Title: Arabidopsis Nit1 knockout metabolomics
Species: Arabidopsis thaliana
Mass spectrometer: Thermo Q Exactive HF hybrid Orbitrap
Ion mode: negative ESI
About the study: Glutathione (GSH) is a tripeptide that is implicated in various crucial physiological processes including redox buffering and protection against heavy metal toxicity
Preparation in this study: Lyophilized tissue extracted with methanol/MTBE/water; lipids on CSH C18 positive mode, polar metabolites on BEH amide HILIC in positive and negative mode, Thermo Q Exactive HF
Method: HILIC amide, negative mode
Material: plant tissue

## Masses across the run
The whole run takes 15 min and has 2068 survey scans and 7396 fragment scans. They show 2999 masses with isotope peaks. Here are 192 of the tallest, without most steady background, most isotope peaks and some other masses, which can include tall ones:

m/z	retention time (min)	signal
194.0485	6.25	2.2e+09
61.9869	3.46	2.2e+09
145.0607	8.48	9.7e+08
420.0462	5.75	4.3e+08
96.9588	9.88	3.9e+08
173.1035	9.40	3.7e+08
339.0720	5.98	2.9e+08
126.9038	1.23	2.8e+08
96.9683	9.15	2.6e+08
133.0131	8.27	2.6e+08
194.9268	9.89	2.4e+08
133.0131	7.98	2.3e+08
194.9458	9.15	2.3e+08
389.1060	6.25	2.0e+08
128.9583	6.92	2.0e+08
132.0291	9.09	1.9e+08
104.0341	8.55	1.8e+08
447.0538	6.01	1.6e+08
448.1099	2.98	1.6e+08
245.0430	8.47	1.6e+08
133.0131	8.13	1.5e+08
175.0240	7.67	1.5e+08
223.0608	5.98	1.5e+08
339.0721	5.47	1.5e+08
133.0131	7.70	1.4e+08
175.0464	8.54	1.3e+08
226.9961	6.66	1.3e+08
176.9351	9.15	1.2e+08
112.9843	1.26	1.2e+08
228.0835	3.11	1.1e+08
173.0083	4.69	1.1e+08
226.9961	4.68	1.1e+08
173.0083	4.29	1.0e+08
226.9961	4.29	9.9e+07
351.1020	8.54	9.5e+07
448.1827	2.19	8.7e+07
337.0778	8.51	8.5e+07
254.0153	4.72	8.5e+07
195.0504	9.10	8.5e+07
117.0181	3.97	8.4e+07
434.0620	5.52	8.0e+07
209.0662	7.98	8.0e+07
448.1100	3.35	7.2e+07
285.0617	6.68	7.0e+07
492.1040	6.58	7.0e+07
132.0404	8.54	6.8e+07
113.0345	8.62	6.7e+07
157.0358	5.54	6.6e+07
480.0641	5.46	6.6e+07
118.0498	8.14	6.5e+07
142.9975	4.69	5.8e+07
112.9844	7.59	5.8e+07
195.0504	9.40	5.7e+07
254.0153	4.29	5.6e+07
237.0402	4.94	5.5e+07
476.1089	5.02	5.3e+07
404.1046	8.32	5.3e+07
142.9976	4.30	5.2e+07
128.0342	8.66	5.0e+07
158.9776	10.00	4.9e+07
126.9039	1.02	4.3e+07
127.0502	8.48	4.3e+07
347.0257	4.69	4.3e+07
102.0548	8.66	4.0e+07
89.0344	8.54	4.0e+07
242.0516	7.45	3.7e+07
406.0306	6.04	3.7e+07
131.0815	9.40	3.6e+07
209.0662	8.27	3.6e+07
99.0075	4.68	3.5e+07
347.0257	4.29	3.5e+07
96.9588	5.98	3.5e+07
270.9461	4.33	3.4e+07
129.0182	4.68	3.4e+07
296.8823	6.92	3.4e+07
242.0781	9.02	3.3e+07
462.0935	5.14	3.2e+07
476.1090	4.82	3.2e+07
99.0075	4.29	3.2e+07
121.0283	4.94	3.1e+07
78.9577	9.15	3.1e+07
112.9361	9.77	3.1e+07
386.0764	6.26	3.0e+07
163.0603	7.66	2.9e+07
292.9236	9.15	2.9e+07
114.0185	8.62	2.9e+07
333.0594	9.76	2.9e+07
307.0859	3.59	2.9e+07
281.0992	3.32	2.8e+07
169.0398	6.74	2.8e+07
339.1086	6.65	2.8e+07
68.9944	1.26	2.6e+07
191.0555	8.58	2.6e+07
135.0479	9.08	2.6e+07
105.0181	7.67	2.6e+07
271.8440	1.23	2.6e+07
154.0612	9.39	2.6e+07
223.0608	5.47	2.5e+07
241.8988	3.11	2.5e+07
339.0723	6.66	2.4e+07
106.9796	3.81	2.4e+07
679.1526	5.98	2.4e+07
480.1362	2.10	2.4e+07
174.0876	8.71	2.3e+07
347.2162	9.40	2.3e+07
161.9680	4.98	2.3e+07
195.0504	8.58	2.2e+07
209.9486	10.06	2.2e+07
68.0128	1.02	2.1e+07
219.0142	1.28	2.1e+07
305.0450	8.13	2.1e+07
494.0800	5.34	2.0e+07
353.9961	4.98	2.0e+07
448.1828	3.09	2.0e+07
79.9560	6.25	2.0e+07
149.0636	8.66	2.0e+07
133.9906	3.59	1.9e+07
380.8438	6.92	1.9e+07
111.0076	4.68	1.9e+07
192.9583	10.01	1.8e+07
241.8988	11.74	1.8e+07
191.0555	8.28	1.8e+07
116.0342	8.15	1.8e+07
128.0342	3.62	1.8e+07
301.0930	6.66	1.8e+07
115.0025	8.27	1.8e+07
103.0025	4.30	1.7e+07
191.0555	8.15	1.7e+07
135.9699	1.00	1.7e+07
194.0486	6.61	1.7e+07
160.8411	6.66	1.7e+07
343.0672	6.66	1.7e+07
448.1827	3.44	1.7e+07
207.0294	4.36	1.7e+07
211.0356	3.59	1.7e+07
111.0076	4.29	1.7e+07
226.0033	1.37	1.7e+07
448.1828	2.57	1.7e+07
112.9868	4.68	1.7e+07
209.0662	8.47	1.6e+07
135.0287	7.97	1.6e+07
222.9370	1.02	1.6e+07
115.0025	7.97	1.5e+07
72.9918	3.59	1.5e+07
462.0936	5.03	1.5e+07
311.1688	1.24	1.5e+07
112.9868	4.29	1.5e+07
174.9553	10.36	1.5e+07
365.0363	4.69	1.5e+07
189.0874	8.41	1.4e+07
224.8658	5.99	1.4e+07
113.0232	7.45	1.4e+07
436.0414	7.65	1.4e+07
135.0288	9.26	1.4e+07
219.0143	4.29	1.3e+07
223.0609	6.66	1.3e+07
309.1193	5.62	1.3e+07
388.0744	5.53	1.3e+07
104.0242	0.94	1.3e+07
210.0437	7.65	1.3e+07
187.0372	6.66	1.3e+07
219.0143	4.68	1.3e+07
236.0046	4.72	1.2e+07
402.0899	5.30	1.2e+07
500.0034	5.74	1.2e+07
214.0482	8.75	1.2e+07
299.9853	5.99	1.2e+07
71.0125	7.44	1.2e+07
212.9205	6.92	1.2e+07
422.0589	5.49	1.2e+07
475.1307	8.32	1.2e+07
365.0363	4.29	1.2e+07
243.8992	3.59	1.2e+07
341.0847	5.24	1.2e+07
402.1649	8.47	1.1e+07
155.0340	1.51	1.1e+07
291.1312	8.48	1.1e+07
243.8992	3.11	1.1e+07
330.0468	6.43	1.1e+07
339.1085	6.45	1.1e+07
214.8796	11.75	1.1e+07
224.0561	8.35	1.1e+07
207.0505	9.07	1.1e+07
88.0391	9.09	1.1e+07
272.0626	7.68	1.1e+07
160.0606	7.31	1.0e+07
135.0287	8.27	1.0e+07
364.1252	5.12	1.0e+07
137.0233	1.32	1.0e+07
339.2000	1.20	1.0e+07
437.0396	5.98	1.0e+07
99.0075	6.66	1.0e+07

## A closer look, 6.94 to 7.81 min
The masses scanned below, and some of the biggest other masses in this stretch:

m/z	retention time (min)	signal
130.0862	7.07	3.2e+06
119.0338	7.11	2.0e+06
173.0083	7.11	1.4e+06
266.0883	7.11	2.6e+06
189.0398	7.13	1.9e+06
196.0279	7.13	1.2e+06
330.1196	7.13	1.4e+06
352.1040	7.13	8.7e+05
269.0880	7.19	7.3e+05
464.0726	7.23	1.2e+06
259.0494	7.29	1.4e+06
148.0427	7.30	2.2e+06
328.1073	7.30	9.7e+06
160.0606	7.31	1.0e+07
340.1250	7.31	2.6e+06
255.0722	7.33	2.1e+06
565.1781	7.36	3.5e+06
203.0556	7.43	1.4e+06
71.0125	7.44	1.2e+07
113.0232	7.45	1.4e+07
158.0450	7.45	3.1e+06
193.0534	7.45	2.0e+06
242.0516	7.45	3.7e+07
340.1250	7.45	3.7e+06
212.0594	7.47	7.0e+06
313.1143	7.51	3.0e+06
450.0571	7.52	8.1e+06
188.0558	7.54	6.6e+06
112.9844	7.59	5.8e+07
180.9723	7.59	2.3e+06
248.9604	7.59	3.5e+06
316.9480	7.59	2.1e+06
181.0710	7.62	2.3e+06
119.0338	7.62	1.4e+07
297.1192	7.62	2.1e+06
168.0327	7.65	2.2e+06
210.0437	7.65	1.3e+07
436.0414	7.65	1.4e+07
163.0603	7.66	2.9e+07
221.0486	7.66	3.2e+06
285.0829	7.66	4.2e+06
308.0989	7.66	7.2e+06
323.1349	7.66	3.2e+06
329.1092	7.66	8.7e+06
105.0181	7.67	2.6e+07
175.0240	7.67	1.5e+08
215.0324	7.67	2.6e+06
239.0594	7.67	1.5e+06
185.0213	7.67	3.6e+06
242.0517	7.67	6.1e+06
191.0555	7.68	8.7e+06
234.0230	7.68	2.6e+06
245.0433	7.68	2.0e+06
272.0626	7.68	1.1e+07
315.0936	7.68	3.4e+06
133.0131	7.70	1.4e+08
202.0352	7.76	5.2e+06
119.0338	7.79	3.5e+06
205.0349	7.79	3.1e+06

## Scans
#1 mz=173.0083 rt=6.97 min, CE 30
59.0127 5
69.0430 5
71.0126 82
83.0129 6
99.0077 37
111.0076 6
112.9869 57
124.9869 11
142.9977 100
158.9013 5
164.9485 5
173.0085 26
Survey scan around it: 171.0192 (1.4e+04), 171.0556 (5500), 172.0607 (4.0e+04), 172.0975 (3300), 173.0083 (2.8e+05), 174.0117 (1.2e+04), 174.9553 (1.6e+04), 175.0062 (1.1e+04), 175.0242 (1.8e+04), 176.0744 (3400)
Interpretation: Putatively Dehydroascorbic acid (C6H6O6, [M-H]-): O=C1OC(C(O)CO)C(=O)C1=O.
Peak assignments:
m/z 59.0127 C2H3O2- acetate or sugar cross-ring ion
m/z 71.0126 C3H3O2- (C3H2O4 lost)
m/z 83.0129 C4H3O2- (C2H2O4 lost)
m/z 99.0077 C4H3O3- (C2H2O3 lost)
m/z 111.0076 C5H3O3- (CH2O3 lost)
m/z 112.9869 C4HO4- (C2H4O2 lost)
m/z 142.9977 C5H3O5- (CH2O lost)
m/z 173.0085 C6H5O6- (precursor)

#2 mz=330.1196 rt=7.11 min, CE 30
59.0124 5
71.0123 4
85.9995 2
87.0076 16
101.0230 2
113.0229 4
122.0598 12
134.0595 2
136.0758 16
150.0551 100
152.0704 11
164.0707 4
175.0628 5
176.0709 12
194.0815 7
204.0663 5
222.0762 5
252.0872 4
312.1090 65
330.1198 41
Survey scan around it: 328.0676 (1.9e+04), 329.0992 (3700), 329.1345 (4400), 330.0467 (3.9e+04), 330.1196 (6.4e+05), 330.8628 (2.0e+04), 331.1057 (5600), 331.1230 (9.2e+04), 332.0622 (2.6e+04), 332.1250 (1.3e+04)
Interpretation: C14H20NO8-; most likely C14H21NO8 as [M-H]-. No structure assigned. Confidence 1.00. Likely class: Pyridines and derivatives.
Peak assignments:
m/z 59.0124 C2H3O2-
m/z 71.0123 C3H3O2-
m/z 87.0076 C3H3O3-
m/z 122.0598 C7H8NO-
m/z 136.0758 C8H10NO- (C6H10O7 lost)
m/z 150.0551 C8H8NO2- (C6H12O6 lost)
m/z 152.0704 C8H10NO2- (C6H10O6 lost)
m/z 176.0709 C10H10NO2- (C4H10O6 lost)
m/z 194.0815 C10H12NO3- (C4H8O5 lost)
m/z 204.0663 C11H10NO3-
m/z 222.0762 C11H12NO4- (C3H8O4 lost)
m/z 252.0872 C12H14NO5- (C2H6O3 lost)
m/z 330.1198 C14H20NO8- (precursor)
Candidates for C14H21NO8 [M-H]-, with the chance of each:
Pyridoxine + O-Hex, Cc1ncc(COC2OC(CO)C(O)C(O)C2O)c(CO)c1O, p=0.26
Cc1ncc(COC2(CO)OC(CO)C(O)C2O)c(CO)c1O, p=0.12
Cc1ncc(COCC2OC(O)C(O)C(O)C2O)c(CO)c1O, p=0.07
none of these, p=0.55

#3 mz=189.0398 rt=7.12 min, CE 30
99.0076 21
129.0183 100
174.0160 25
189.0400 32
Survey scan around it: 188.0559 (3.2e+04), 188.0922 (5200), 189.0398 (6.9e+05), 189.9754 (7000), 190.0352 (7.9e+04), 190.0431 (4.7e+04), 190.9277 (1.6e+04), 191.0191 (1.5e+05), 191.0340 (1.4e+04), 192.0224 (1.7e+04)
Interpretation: Composition C7H9O6-; not identified further. Confidence 1.00.
Peak assignments:
m/z 99.0076 C4H3O3- (C3H6O3 lost)
m/z 129.0183 C5H5O4- (C2H4O2 lost)
m/z 189.0400 C7H9O6- (precursor)

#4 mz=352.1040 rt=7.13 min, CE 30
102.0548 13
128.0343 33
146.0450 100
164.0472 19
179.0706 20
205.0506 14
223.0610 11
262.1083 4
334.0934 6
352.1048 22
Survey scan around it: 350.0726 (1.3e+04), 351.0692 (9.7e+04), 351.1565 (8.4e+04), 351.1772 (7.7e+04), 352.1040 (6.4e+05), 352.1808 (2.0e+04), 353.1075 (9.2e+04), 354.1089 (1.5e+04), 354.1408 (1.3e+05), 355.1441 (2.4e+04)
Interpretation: C16H18NO8-; most likely C16H19NO8 as [M-H]-. No structure assigned. Confidence 1.00.
Peak assignments:
m/z 102.0548 C4H8NO2-
m/z 128.0343 C5H6NO3-
m/z 146.0450 C5H8NO4-
m/z 179.0706 C10H11O3- (C6H7NO5 lost)
Candidates for C16H19NO8 [M-H]-, with the chance of each:
COc1cc(C=CC(=O)NC(CCC(=O)O)C(=O)O)cc(OC)c1O (in silico), p=0.19
none of these, p=0.81

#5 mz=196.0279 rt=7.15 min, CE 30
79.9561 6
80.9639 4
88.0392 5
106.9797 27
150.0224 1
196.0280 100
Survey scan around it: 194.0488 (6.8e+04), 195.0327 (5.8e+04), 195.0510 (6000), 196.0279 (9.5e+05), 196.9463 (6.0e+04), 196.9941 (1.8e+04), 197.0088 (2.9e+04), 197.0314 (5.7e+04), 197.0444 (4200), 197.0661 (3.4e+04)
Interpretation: Best ion formula, uncertain: C5H10NO5S-. Confidence 0.86.
Peak assignments:
m/z 80.9639 HO3S- (C5H9NO2 lost)
m/z 88.0392 C3H6NO2- (C2H4O3S lost)
m/z 106.9797 C2H3O3S- (C3H7NO2 lost)
m/z 150.0224 C4H8NO3S- (CH2O2 lost)
m/z 196.0280 C5H10NO5S- (precursor)

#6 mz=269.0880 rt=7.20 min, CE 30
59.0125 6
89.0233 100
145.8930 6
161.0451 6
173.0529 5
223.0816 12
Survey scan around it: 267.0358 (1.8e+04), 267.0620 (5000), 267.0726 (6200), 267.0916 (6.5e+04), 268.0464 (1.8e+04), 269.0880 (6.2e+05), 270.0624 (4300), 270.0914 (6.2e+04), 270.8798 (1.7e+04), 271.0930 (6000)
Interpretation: Composition C9H17O9-; not identified further. Confidence 1.00.
Peak assignments:
m/z 59.0125 C2H3O2-
m/z 89.0233 C3H5O3- (C6H12O6 lost)
m/z 161.0451 C6H9O5- (C3H8O4 lost)
m/z 223.0816 C8H15O7- (CH2O2 lost)

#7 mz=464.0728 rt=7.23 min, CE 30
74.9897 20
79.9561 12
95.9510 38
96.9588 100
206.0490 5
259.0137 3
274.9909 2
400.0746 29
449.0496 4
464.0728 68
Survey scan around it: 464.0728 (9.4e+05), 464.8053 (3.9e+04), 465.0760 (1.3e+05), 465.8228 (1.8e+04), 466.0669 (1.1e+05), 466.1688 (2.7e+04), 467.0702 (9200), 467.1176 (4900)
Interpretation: Neutral formula C14H27NO10S3 ([M-H]-); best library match (Methylsulfinyl)hexyl glucosinolate, SMILES C[S+]([O-])CCCCCCC(=NOS(=O)(=O)O)SC1OC(CO)C(O)C(O)C1O. Compound class: Organooxygen compounds.
Peak assignments:
m/z 74.9897 C2H3OS-
m/z 96.9588 HO4S- hydrogen sulfate
m/z 464.0728 C14H26NO10S3- (precursor)

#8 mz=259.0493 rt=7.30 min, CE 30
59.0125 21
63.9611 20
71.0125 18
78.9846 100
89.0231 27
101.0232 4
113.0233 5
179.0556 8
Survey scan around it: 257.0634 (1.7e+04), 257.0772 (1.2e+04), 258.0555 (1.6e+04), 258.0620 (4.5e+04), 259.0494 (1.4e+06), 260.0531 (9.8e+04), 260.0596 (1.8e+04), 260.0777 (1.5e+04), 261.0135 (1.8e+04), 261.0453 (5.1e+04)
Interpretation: Composition C7H15O8S-; not identified further. Confidence 0.94.
Peak assignments:
m/z 59.0125 C2H3O2-
m/z 71.0125 C3H3O2-
m/z 78.9846 CH3O2S- (C6H12O6 lost)
m/z 89.0231 C3H5O3- (C4H10O5S lost)
m/z 113.0233 C5H5O3-
m/z 179.0556 C6H11O6- (CH4O2S lost)

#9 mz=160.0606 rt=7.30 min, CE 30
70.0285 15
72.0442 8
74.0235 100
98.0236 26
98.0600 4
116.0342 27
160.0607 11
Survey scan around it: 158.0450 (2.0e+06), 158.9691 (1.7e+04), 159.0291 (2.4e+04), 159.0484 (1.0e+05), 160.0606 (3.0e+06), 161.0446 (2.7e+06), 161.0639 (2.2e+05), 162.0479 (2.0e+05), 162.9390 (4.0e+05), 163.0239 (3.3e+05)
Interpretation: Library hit: CC(O)=NC(C(=O)O)C(C)O; C6H11NO4; [M-H]-.
Peak assignments:
m/z 70.0285 C3H4NO- (C3H6O3 lost)
m/z 72.0442 C3H6NO- (C3H4O3 lost)
m/z 74.0235 C2H4NO2- glycinate
m/z 98.0236 C4H4NO2- (C2H6O2 lost)
m/z 116.0342 C4H6NO3- (C2H4O lost)
m/z 160.0607 C6H10NO4- (precursor)

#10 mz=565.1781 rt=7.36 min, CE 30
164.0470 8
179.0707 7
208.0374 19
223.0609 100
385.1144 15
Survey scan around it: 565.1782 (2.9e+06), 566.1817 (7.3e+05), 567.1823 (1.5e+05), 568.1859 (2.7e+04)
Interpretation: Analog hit: Sibiricose A6 | COc1cc(C=CC(=O)OC2C(O)C(CO)OC2(CO)OC2OC(CO)C(O)C(O)C2O)cc(OC)c1O | [M-H]- | delta +18.0106 | +H2O. 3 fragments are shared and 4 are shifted. Ion formula C23H33O16-. The formula is firmer than the structure.
Peak assignments:
m/z 223.0609 C11H11O5-

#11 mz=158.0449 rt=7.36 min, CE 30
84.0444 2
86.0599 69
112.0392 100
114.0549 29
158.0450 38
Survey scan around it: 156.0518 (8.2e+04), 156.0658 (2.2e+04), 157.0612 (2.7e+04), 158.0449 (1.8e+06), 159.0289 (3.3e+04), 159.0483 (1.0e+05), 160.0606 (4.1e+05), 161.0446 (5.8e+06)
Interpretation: Composition C6H8NO4-; not identified further. Confidence 1.00.
Peak assignments:
m/z 86.0599 C4H8NO- (C2O3 lost)
m/z 112.0392 C5H6NO2- (CH2O2 lost)
m/z 114.0549 C5H8NO2- (CO2 lost)
m/z 158.0450 C6H8NO4- (precursor)

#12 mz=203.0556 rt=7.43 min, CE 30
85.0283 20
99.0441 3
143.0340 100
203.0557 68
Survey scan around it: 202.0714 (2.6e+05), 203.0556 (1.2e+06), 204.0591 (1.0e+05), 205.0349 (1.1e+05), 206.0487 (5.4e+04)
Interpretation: Best ion formula, uncertain: C8H11O6-. Confidence 0.69.
Peak assignments:
m/z 85.0283 C4H5O2- (C4H6O4 lost)
m/z 143.0340 C6H7O4- (C2H4O2 lost)
m/z 203.0557 C8H11O6- (precursor)

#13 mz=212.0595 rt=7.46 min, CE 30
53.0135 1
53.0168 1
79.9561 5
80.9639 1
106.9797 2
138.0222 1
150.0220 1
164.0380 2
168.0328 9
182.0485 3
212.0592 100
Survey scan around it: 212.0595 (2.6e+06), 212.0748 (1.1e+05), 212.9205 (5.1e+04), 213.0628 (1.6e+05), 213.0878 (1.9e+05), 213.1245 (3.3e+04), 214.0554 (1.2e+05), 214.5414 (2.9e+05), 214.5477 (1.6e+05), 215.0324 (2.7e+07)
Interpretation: C6H14NO5S-; most likely C6H15NO5S as [M-H]-. No structure assigned. Confidence 0.97. Likely class: Organic sulfonic acids and derivatives.
Peak assignments:
m/z 80.9639 HO3S- (C6H13NO2 lost)
m/z 106.9797 C2H3O3S- (C4H11NO2 lost)
m/z 138.0222 C3H8NO3S- (C3H6O2 lost)
m/z 150.0220 C4H8NO3S- (C2H6O2 lost)
m/z 164.0380 C5H10NO3S- (CH4O2 lost)
m/z 168.0328 C4H10NO4S- (C2H4O lost)
m/z 182.0485 C5H12NO4S- (CH2O lost)
m/z 212.0592 C6H14NO5S- (precursor)
Candidates for C6H15NO5S [M-H]-, with the chance of each:
O=S(=O)(O)CCN(CCO)CCO, p=0.45
CC[N+]([O-])(CCO)CCS(=O)(=O)O (in silico), p=0.07
none of these, p=0.48

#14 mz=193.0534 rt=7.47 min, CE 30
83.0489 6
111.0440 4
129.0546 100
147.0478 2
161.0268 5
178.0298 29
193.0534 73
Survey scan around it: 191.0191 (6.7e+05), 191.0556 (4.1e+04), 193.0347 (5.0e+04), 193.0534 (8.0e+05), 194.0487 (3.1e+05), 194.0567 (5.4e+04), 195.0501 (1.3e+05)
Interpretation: Composition C7H13O4S-; not identified further. Confidence 0.93.
Peak assignments:
m/z 83.0489 C5H7O- (C2H6O3S lost)
m/z 111.0440 C6H7O2-
m/z 129.0546 C6H9O3- (CH4OS lost)
m/z 161.0268 C6H9O3S- (CH4O lost)
m/z 193.0534 C7H13O4S- (precursor)

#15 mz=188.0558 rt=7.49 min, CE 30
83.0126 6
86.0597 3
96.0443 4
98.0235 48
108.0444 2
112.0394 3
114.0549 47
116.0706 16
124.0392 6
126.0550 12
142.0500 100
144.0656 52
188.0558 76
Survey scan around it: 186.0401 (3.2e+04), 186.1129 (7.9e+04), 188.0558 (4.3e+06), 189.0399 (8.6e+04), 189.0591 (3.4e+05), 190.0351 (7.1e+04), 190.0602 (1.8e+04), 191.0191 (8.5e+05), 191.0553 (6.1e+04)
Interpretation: Composition C7H10NO5-; not identified further. Confidence 0.99.
Peak assignments:
m/z 83.0126 C4H3O2- (C3H7NO3 lost)
m/z 98.0235 C4H4NO2- (C3H6O3 lost)
m/z 114.0549 C5H8NO2- (C2H2O3 lost)
m/z 116.0706 C5H10NO2- (C2O3 lost)
m/z 124.0392 C6H6NO2- (CH2O2 + H2O lost)
m/z 126.0550 C6H8NO2- (CH2O3 lost)
m/z 142.0500 C6H8NO3- (CH2O2 lost)
m/z 144.0656 C6H10NO3- (CO2 lost)
m/z 188.0558 C7H10NO5- (precursor)

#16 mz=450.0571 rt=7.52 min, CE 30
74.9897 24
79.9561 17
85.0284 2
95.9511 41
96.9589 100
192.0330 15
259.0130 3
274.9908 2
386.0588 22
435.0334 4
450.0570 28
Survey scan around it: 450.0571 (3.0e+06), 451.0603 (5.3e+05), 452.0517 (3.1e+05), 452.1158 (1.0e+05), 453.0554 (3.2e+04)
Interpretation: (Methylsulfinyl)pentyl glucosinolate, C13H25NO10S3, [M-H]-, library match (level 2). SMILES CS(=O)CCCCCC(=NOS(=O)(=O)O)SC1OC(CO)C(O)C(O)C1O Regioisomers cannot be ruled out by MS2. (Organooxygen compounds).
Peak assignments:
m/z 74.9897 C2H3OS-
m/z 96.9589 HO4S- hydrogen sulfate
m/z 192.0330 C6H10NO4S-
m/z 259.0130 C7H15O4S3- (C6H9NO6 lost)
m/z 450.0570 C13H24NO10S3- (precursor)

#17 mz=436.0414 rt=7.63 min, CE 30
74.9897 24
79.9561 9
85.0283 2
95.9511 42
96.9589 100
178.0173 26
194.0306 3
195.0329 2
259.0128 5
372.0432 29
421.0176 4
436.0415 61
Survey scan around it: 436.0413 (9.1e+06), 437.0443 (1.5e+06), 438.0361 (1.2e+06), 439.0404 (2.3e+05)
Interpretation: Glucoraphanin, C12H23NO10S3, [M-H]-, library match (level 2). SMILES CS(=O)CCCCC(=NOS(=O)(=O)O)SC1OC(CO)C(O)C(O)C1O. Belongs to Organic oxygen compounds / Organooxygen compounds.
Peak assignments:
m/z 74.9897 C2H3OS-
m/z 85.0283 C4H5O2-
m/z 96.9589 HO4S- hydrogen sulfate
m/z 178.0173 C5H8NO4S-
m/z 194.0306 C6H12NO2S2-
m/z 195.0329 C6H11O5S-
m/z 259.0128 C7H15O4S3- (C5H7NO6 lost)
m/z 436.0415 C12H22NO10S3- (precursor)

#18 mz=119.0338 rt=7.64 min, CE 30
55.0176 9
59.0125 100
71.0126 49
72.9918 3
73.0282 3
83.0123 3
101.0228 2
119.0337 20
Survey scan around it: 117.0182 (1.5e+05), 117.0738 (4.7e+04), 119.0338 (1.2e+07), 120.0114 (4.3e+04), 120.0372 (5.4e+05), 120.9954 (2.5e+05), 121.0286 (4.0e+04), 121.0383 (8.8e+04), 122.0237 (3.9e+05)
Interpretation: Composition C4H7O4-; not identified further. Confidence 0.92.
Peak assignments:
m/z 55.0176 C3H3O- (CH2O2 + H2O lost)
m/z 59.0125 C2H3O2- (C2H4O2 lost)
m/z 71.0126 C3H3O2- (CH4O2 lost)
m/z 119.0337 C4H7O4- (precursor)

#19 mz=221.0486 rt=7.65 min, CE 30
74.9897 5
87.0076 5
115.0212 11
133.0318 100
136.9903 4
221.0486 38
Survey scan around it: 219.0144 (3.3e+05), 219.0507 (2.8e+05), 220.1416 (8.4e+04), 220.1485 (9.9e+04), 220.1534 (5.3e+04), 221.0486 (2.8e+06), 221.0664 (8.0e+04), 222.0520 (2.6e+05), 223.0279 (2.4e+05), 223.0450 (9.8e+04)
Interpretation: Best ion formula, uncertain: C8H13O5S-. Confidence 0.64.
Peak assignments:
m/z 74.9897 C2H3OS- (C6H10O4 lost)
m/z 87.0076 C3H3O3- (C5H10O2S lost)
m/z 115.0212 C5H7OS- (C3H6O4 lost)
m/z 133.0318 C5H9O2S- (C3H4O3 lost)
m/z 136.9903 C3H5O4S- (C5H8O lost)
m/z 221.0486 C8H13O5S- (precursor)

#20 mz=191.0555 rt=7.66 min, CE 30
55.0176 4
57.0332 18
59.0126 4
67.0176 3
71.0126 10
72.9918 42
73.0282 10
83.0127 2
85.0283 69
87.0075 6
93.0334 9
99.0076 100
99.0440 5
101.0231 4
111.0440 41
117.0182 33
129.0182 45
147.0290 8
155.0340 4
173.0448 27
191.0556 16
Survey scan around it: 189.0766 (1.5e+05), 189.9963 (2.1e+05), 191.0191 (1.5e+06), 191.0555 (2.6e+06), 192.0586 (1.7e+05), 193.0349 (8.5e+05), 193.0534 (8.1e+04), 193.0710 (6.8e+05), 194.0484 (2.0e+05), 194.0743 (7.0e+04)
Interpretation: Composition C7H11O6-; not identified further. Confidence 1.00.
Peak assignments:
m/z 55.0176 C3H3O- (C4H8O5 lost)
m/z 57.0332 C3H5O- (C4H6O5 lost)
m/z 71.0126 C3H3O2- (C4H8O4 lost)
m/z 72.9918 C2HO3- (C5H10O3 lost)
m/z 73.0282 C3H5O2- (C4H6O4 lost)
m/z 85.0283 C4H5O2- (C3H6O4 lost)
m/z 87.0075 C3H3O3- (C4H8O3 lost)
m/z 93.0334 C6H5O-
m/z 99.0076 C4H3O3- (C3H8O3 lost)
m/z 99.0440 C5H7O2- (C2H4O4 lost)
m/z 111.0440 C6H7O2- (CH4O4 lost)
m/z 117.0182 C4H5O4- (C3H6O2 lost)
m/z 129.0182 C5H5O4- (C2H6O2 lost)
m/z 147.0290 C5H7O5- (C2H4O lost)
m/z 173.0448 C7H9O5- (H2O lost)
m/z 191.0556 C7H11O6- (precursor)

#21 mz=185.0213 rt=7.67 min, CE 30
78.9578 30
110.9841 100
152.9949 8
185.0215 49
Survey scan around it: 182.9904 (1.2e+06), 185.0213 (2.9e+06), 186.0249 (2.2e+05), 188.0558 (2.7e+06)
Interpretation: Composition C4H10O6P-; not identified further. Confidence 1.00. Likely class: Organic phosphoric acids and derivatives.
Peak assignments:
m/z 78.9578 O3P- (C4H10O3 lost)
m/z 110.9841 CH4O4P- (C3H6O2 lost)
m/z 152.9949 C3H6O5P- (CH4O lost)
m/z 185.0215 C4H10O6P- (precursor)

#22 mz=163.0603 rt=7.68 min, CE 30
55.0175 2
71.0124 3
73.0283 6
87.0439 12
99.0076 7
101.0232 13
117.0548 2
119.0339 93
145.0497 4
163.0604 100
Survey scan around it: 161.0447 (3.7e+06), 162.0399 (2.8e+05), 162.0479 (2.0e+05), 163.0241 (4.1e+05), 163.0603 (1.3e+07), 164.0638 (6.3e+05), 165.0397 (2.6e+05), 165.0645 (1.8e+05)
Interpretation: Best ion formula, uncertain: C6H11O5-. Confidence 0.83.
Peak assignments:
m/z 73.0283 C3H5O2- (C3H6O3 lost)
m/z 87.0439 C4H7O2- (C2H4O3 lost)
m/z 99.0076 C4H3O3-
m/z 101.0232 C4H5O3- (C2H6O2 lost)
m/z 119.0339 C4H7O4- (C2H4O lost)
m/z 145.0497 C6H9O4- (H2O lost)
m/z 163.0604 C6H11O5- (precursor)

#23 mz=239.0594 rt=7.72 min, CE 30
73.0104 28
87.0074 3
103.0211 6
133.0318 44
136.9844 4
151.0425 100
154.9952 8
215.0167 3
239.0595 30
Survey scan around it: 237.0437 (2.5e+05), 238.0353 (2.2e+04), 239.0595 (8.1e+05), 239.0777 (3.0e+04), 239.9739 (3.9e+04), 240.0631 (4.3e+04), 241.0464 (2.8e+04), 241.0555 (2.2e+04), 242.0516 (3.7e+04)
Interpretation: Best ion formula, uncertain: C8H15O6S-. Confidence 0.80.
Peak assignments:
m/z 73.0104 C3H5S- (C5H10O6 lost)
m/z 103.0211 C4H7OS- (C4H8O5 lost)
m/z 133.0318 C5H9O2S- (C3H6O4 lost)
m/z 151.0425 C5H11O3S- (C3H4O3 lost)
m/z 239.0595 C8H15O6S- (precursor)

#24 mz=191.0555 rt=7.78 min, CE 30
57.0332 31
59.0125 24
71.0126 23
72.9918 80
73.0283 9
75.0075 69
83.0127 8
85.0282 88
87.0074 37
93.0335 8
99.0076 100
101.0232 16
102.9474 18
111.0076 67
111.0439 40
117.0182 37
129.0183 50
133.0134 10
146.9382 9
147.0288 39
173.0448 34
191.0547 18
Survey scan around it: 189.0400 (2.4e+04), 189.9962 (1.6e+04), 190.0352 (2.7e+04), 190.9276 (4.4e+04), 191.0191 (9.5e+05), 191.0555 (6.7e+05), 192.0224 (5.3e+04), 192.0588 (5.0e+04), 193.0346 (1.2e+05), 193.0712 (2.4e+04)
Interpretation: Composition C7H11O6-; not identified further. Confidence 1.00.
Peak assignments:
m/z 57.0332 C3H5O- (C4H6O5 lost)
m/z 59.0125 C2H3O2- (C5H8O4 lost)
m/z 71.0126 C3H3O2- (C4H8O4 lost)
m/z 72.9918 C2HO3- (C5H10O3 lost)
m/z 73.0283 C3H5O2- (C4H6O4 lost)
m/z 75.0075 C2H3O3- (C5H8O3 lost)
m/z 83.0127 C4H3O2- (C3H8O4 lost)
m/z 85.0282 C4H5O2- (C3H6O4 lost)
m/z 87.0074 C3H3O3- (C4H8O3 lost)
m/z 93.0335 C6H5O-
m/z 99.0076 C4H3O3- (C3H8O3 lost)
m/z 101.0232 C4H5O3- (C3H6O3 lost)
m/z 111.0076 C5H3O3-
m/z 111.0439 C6H7O2- (CH4O4 lost)
m/z 117.0182 C4H5O4- (C3H6O2 lost)
m/z 129.0183 C5H5O4- (C2H6O2 lost)
m/z 133.0134 C4H5O5- (C3H6O lost)
m/z 147.0288 C5H7O5- (C2H4O lost)
m/z 173.0448 C7H9O5- (H2O lost)
m/z 191.0547 C7H11O6- (precursor)

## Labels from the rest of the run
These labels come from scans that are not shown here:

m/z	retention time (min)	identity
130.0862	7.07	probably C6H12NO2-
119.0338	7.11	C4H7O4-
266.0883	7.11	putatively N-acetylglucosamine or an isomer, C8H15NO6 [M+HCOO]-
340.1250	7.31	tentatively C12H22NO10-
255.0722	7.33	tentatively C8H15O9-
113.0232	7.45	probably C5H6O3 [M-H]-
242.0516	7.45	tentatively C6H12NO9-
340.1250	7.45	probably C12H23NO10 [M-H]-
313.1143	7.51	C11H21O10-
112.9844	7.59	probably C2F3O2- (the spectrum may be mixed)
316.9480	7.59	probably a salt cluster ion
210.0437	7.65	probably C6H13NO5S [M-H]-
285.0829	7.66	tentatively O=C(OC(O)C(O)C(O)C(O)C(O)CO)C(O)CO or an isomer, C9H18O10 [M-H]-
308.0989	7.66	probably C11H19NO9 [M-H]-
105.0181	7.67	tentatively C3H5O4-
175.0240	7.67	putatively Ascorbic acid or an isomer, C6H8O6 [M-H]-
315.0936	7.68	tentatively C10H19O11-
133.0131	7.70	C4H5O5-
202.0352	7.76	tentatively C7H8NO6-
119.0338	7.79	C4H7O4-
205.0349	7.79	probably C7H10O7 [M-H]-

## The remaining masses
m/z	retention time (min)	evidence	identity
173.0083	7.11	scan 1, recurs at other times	putatively Dehydroascorbic acid, C6H6O6 [M-H]- (perhaps background, or a peak's tail)
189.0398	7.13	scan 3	C7H9O6-
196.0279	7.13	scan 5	tentatively C5H10NO5S-
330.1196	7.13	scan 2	probably C14H21NO8 [M-H]-
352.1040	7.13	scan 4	probably C16H19NO8 [M-H]-
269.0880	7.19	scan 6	C9H17O9-
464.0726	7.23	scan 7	putatively (Methylsulfinyl)hexyl glucosinolate, C14H27NO10S3 [M-H]-
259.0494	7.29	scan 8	C7H15O8S-
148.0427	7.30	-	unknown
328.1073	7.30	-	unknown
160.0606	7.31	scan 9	putatively CC(O)=NC(C(=O)O)C(C)O, C6H11NO4 [M-H]-
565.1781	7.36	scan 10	C23H33O16-
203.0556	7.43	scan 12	tentatively C8H11O6-
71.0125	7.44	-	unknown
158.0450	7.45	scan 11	C6H8NO4-
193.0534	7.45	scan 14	C7H13O4S-
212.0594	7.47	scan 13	probably C6H15NO5S [M-H]-
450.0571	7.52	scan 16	putatively (Methylsulfinyl)pentyl glucosinolate, C13H25NO10S3 [M-H]-
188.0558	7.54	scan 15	C7H10NO5-
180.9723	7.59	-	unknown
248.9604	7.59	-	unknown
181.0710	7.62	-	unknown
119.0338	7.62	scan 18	C4H7O4-
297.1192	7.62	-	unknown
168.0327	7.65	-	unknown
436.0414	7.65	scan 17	putatively Glucoraphanin, C12H23NO10S3 [M-H]-
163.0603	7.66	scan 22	tentatively C6H11O5-
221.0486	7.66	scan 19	tentatively C8H13O5S-
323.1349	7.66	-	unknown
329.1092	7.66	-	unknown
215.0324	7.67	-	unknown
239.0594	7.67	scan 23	tentatively C8H15O6S-
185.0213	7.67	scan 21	C4H10O6P-
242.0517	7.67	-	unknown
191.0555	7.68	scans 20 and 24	C7H11O6-
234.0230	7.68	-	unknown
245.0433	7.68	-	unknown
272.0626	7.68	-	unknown